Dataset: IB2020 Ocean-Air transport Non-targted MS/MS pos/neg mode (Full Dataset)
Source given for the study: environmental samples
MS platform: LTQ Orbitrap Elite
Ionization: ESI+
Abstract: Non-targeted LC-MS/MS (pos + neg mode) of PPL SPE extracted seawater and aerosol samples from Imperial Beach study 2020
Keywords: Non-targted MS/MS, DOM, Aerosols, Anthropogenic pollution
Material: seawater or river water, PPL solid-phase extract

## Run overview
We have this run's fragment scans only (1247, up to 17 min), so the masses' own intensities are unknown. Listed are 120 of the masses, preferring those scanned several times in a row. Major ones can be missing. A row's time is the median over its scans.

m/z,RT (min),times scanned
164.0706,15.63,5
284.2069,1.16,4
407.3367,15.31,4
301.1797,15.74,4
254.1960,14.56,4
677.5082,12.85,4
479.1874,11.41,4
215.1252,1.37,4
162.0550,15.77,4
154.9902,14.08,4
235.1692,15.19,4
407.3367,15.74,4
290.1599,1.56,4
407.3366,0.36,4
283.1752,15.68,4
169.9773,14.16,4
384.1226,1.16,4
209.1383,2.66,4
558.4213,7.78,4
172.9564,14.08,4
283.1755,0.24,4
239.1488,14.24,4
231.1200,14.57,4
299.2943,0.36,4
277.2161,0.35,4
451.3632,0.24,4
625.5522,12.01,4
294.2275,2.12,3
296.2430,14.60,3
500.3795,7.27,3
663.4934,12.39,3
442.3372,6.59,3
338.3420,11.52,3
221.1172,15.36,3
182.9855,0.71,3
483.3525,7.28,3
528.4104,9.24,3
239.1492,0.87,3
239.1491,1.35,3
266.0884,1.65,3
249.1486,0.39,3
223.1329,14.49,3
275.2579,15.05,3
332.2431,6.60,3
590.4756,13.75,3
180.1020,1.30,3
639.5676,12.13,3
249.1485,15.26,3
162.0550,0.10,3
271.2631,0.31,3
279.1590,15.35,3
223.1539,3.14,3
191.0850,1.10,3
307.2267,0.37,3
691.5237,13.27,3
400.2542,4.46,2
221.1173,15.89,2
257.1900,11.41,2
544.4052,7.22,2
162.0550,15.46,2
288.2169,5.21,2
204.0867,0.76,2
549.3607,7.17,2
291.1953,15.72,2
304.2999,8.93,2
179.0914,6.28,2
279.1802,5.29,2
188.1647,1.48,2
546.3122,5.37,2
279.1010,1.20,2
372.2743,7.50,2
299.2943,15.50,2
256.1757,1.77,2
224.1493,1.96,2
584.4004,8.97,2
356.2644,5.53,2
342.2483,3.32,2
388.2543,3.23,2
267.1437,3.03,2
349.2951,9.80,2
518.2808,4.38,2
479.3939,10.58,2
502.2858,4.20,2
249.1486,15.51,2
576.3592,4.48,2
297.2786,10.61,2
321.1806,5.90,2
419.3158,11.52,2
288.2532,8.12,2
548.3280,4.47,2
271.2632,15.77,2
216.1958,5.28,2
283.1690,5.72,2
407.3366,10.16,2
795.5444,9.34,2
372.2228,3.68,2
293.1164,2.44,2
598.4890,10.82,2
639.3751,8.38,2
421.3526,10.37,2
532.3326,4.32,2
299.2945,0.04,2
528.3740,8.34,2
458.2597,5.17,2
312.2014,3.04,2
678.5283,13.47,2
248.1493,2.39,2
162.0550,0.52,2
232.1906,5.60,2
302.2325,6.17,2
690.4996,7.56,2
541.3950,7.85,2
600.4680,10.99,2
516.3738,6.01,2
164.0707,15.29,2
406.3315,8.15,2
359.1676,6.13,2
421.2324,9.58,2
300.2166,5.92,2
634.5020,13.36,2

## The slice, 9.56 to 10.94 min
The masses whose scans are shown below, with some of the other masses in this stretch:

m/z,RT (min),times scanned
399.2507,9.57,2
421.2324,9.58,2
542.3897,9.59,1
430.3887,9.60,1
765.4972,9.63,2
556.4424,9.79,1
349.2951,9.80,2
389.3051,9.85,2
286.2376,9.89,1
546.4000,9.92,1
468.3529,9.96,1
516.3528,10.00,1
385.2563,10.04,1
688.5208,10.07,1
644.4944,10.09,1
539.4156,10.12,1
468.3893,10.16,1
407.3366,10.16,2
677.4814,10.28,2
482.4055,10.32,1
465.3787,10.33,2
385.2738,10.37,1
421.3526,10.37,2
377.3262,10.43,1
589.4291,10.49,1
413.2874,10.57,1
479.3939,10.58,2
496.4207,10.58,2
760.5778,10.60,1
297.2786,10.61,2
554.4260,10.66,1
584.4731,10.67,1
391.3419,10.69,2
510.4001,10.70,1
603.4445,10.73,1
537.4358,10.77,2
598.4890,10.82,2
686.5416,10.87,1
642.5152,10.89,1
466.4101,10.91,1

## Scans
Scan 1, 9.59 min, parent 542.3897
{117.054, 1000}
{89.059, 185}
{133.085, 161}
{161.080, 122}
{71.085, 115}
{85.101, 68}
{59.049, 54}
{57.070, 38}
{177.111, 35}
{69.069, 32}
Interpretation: C26H56NO10+; most likely C26H52O10 as [M+NH4]+. No structure assigned. (p = 0.98). Class: Carboxylic acids and derivatives.
Possible structures for C26H52O10 [M+NH4]+ (probability): CCCCCCCCCOCCOCCOCCOCCOCCOCCOCCOCC(=O)OC (in silico) 0.22 | not listed 0.78

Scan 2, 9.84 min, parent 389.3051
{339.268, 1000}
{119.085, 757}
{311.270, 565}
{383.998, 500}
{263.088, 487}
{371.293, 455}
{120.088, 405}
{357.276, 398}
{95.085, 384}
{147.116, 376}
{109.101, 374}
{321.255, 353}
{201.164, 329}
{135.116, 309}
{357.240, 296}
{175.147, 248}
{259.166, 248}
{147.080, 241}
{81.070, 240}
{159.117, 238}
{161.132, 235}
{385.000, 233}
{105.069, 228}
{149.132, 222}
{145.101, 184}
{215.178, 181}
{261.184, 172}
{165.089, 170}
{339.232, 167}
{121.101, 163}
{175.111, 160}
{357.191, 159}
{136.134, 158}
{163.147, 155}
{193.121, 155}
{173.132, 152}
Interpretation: Ion formula C25H41O3+; adduct and structure open. (p = 1.00). Class: Steroids and steroid derivatives.
Possible structures (probability): BIDD:PXR0105, COC(=O)CCC(C)C1CCC2C3CCC4CC(=O)CCC4(C)C3CCC12C as [M+H]+ 0.14 | COC(=O)CCC(C)C1CCC2C3CC=C4CC(O)CCC4(C)C3CCC12C as [M+H]+ 0.05 | COC(=O)CCC(C)C1CCC2C3CCC4CCCCC4(C)C3CC(=O)C12C as [M+H]+ 0.03 | Methyl Deoxycholate, COC(=O)CCC(C)C1CCC2C3CCC4CC(O)CCC4(C)C3CC(O)C12C as [M+H-H2O]+ 0.03 | not listed 0.75

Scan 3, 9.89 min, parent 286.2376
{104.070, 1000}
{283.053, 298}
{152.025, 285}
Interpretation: Ion formula probably C16H32NO3+. (p = 0.62)

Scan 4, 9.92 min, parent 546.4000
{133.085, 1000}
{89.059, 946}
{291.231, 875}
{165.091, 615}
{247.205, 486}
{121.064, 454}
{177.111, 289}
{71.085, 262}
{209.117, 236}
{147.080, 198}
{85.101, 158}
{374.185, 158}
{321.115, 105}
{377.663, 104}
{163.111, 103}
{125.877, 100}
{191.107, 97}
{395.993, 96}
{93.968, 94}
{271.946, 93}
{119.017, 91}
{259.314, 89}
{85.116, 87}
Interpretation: C29H56NO8+; most likely C29H52O8 as [M+NH4]+. No structure assigned. (p = 0.96). Class: Phenol ethers.
Possible structures for C29H52O8 [M+NH4]+ (probability): CCCCCCCCCc1ccc(OCCOCCOCCOCCOCCOCCOCCO)cc1 0.49 | CCCCCCC(C)(C)c1ccc(OCCOCCOCCOCCOCCOCCOCCO)cc1 0.06 | CCC(C)CCC(CC)c1ccc(OCCOCCOCCOCCOCCOCCOCCO)cc1 0.05 | CC(C)CCCCCCc1ccc(OCCOCCOCCOCCOCCOCCOCCO)cc1 0.03 | not listed 0.37

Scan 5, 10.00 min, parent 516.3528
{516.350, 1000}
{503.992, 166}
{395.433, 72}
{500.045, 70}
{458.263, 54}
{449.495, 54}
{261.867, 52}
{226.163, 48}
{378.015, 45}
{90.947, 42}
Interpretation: Ion formula C27H50NO8+; adduct and structure open. A better scan would help confirm this.

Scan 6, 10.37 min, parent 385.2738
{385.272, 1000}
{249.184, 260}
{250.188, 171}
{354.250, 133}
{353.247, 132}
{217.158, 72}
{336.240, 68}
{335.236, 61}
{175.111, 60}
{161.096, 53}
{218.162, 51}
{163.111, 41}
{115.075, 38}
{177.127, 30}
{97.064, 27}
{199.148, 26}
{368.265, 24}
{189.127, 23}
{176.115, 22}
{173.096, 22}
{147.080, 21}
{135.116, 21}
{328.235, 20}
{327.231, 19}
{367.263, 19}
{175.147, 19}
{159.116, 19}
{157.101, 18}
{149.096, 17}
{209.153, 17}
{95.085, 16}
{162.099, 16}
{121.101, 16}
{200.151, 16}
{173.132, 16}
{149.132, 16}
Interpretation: Ion formula C25H37O3+; adduct and structure open. (p = 1.00) Class: Steroids and steroid derivatives. May be an in-source fragment.

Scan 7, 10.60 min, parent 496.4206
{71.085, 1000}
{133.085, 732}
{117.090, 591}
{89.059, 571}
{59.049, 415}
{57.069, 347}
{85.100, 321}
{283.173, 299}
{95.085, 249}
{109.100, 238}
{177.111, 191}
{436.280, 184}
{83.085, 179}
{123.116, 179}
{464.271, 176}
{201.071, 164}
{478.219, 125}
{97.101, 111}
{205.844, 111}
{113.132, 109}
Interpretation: [M+NH4]+ of C26H54O7; a weak lead is 3,6,9,12,15,18-Hexaoxadotriacontan-1-ol, CCCCCCCCCCCCCCOCCOCCOCCOCCOCCOCCO or something close to it. (p = 0.51). Class: Organooxygen compounds.
Possible structures for C26H54O7 [M+NH4]+ (probability): 3,6,9,12,15,18-Hexaoxadotriacontan-1-ol, CCCCCCCCCCCCCCOCCOCCOCCOCCOCCOCCO 0.34 | CCCCCCCCCCCCCOCC(C)OCCOCCOCCOCCOCCO (in silico) 0.03 | CCCCCCCCCCCCC(C)OCCOCCOCCOCCOCCOCCO (in silico) 0.03 | not listed 0.60

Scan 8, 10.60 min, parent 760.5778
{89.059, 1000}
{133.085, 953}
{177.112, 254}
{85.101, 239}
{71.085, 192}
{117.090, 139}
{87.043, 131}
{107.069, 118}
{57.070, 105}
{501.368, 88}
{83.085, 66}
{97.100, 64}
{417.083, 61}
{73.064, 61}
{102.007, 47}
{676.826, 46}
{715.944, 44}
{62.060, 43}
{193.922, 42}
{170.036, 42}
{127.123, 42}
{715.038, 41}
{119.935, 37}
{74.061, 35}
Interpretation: [M+NH4]+ of C38H78O13; a weak lead is CCCCCCCCCCCCCCOCCOCCOCCOCCOCCOCCOCCOCCOCCOCCOCCOCCO or something close to it. (p = 0.51) Class: Organooxygen compounds.

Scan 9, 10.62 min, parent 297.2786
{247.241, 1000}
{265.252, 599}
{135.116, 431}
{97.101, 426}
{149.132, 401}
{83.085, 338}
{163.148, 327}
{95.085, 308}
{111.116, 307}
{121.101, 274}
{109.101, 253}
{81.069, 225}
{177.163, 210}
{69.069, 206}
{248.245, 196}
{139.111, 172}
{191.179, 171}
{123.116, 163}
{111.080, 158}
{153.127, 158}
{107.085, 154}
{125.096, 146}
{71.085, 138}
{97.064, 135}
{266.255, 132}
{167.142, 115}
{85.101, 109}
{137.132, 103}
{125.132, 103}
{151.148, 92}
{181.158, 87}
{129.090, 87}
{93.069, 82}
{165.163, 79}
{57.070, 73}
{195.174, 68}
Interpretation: Neutral losses: CH4O to 265.252. C19H37O2+; most likely C19H36O2 as [M+H]+. No structure assigned. (p = 0.83) Class: Fatty Acyls.

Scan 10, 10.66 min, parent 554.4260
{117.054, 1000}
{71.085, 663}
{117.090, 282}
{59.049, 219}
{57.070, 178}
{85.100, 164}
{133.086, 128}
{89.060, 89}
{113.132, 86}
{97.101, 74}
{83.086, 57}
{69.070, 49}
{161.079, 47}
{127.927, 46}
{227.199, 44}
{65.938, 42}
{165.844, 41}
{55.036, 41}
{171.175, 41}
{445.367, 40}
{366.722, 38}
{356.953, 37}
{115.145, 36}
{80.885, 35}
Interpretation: C28H60NO9+; most likely C28H56O9 as [M+NH4]+. No structure assigned. (p = 0.87). Class: Carboxylic acids and derivatives. A better scan would help confirm this.
Possible structures for C28H56O9 [M+NH4]+ (probability): CCCCCCCCCCCCCOCCOCCOCCOCCOCCOCCOCC(=O)OC 0.34 | CCCCCCCCCCCCOCCOCCOCCOCCOCCOCCOCCC(=O)OC 0.04 | not listed 0.62

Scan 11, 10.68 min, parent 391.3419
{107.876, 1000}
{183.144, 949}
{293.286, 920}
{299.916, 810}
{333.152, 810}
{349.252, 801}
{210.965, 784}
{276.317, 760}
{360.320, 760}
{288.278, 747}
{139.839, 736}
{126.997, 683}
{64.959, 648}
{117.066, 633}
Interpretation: Ion formula C22H47O5+; adduct and structure open. A better scan would help confirm this.

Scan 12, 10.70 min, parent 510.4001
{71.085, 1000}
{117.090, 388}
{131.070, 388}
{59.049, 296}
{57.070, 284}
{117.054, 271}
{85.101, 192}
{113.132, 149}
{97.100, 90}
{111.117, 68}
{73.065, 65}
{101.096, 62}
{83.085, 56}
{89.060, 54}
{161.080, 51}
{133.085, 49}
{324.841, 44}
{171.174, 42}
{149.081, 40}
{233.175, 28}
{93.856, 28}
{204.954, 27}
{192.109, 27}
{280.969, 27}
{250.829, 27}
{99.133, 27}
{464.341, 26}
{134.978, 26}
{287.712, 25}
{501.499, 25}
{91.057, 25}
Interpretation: C26H56NO8+; most likely C26H52O8 as [M+NH4]+. No structure assigned. (p = 0.96)

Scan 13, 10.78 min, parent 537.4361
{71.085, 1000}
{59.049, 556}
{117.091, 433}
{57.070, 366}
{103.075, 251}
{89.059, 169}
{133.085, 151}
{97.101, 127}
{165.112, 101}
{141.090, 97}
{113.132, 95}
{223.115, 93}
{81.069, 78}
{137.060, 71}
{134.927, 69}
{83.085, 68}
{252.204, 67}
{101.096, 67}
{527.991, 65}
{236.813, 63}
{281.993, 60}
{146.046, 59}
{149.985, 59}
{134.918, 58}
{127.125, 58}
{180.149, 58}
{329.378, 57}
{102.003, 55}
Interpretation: C29H61O8+; most likely C29H60O8 as [M+H]+. No structure assigned. (p = 0.84). Class: Organooxygen compounds.
Possible structures for C29H60O8 [M+H]+ (probability): CCCCCCCCOCC(C)OCC(C)OCC(C)OCC(C)OCC(C)OCC(C)OCC(C)O (in silico) 0.16 | not listed 0.84

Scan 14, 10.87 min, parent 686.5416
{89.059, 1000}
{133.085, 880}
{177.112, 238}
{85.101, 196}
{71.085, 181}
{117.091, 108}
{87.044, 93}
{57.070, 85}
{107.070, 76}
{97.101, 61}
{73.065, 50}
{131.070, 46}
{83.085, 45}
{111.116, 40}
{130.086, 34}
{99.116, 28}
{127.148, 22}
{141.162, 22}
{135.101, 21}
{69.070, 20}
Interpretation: [M+NH4]+ of C35H72O11; a weak lead is CCCCCCCCCCCCCCCOCCOCCOCCOCCOCCOCCOCCOCCOCCOCCO or something close to it. (p = 0.52). Class: Organooxygen compounds.
Possible structures for C35H72O11 [M+NH4]+ (probability): CCCCCCCCCCCCCCCOCCOCCOCCOCCOCCOCCOCCOCCOCCOCCO 0.40 | not listed 0.60

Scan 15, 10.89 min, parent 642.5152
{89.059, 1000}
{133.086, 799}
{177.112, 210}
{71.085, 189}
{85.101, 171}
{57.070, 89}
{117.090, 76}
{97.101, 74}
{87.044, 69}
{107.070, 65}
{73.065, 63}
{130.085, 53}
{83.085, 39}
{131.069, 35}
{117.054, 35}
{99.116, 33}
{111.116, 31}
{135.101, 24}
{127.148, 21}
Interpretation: [M+NH4]+ of C33H68O10; a weak lead is CCCCCCCCCCCCCCCOCCOCCOCCOCCOCCOCCOCCOCCOCCO or something close to it. (p = 0.58) Class: Organooxygen compounds.

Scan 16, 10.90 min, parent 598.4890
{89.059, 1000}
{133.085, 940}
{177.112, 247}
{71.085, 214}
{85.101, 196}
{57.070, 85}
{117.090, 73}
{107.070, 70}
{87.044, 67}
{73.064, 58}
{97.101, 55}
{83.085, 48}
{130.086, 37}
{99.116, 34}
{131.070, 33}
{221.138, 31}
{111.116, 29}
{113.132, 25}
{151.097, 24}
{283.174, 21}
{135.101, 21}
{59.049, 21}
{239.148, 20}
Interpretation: [M+NH4]+ of C31H64O9; a weak lead is CCCCCCCCCCCCCCCOCCOCCOCCOCCOCCOCCOCCOCCO or something close to it. (p = 0.63) Class: Organooxygen compounds.

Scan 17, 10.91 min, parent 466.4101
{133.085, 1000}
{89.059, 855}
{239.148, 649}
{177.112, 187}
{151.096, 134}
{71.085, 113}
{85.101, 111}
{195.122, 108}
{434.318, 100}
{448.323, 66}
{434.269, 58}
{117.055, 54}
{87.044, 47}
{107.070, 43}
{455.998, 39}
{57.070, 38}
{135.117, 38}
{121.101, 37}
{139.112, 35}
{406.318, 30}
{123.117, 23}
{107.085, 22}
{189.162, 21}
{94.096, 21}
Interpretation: C25H56NO6+; most likely C25H52O6 as [M+NH4]+. No structure assigned. (p = 0.94). Class: Organooxygen compounds.
Possible structures for C25H52O6 [M+NH4]+ (probability): CCCCCCCCCCCCCCCOCCOCCOCCOCCOCCO 0.53 | not listed 0.47

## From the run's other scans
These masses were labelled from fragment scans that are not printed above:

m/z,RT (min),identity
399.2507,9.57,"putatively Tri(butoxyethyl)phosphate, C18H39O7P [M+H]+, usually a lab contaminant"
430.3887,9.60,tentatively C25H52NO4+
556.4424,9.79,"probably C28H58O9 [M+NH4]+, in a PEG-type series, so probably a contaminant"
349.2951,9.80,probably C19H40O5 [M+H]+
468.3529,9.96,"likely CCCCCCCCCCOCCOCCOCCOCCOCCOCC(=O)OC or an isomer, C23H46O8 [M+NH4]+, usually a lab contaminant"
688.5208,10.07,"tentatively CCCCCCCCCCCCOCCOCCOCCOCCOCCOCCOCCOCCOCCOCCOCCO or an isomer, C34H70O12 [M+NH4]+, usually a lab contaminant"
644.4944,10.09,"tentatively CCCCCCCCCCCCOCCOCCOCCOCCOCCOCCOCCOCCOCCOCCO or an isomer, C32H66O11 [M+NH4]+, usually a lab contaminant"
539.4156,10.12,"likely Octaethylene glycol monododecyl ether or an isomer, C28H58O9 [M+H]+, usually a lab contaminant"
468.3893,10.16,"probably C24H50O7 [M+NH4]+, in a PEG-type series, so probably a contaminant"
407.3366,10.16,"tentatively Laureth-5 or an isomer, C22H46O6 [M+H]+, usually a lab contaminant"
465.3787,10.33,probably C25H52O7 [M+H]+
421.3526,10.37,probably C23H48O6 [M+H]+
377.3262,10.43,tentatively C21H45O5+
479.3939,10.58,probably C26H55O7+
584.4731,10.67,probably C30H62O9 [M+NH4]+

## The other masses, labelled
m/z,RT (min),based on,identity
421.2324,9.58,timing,"probably [M+Na]+ of the molecule that gives 399.2507 (putatively Tri(butoxyethyl)phosphate), usually a lab contaminant"
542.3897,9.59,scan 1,probably C26H52O10 [M+NH4]+
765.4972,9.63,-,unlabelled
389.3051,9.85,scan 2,C25H41O3+
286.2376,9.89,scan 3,tentatively C16H32NO3+
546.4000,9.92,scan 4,probably C29H52O8 [M+NH4]+
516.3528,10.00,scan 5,probably C27H50NO8+
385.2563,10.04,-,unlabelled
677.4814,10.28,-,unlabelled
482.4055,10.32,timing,probably [M+NH4]+ of the molecule that gives 465.3787 (C25H52O7)
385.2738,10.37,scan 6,C25H37O3+
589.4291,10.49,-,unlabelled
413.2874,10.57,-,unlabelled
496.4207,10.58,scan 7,"tentatively 3,6,9,12,15,18-Hexaoxadotriacontan-1-ol or an isomer, C26H54O7 [M+NH4]+, usually a lab contaminant"
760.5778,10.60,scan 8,"tentatively CCCCCCCCCCCCCCOCCOCCOCCOCCOCCOCCOCCOCCOCCOCCOCCOCCO or an isomer, C38H78O13 [M+NH4]+, usually a lab contaminant"
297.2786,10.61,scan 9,probably C19H36O2 [M+H]+
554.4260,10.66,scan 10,probably C28H56O9 [M+NH4]+
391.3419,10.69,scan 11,probably C22H47O5+
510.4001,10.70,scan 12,probably C26H52O8 [M+NH4]+
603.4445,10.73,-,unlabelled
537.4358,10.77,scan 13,probably C29H60O8 [M+H]+
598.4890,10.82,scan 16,"tentatively CCCCCCCCCCCCCCCOCCOCCOCCOCCOCCOCCOCCOCCO or an isomer, C31H64O9 [M+NH4]+, usually a lab contaminant"
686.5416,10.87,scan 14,"tentatively CCCCCCCCCCCCCCCOCCOCCOCCOCCOCCOCCOCCOCCOCCOCCO or an isomer, C35H72O11 [M+NH4]+, usually a lab contaminant"
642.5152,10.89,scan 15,"tentatively CCCCCCCCCCCCCCCOCCOCCOCCOCCOCCOCCOCCOCCOCCO or an isomer, C33H68O10 [M+NH4]+, usually a lab contaminant"
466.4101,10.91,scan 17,probably C25H52O6 [M+NH4]+

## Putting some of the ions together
- At 9.57 min, 2 masses probably come from one molecule, putatively Tri(butoxyethyl)phosphate (C18H39O7P), usually a lab contaminant: 399.2507 [M+H]+ and 421.2324 [M+Na]+.
- At 10.33 min, 2 masses probably come from one molecule, C25H52O7: 465.3787 [M+H]+ and 482.4055 [M+NH4]+.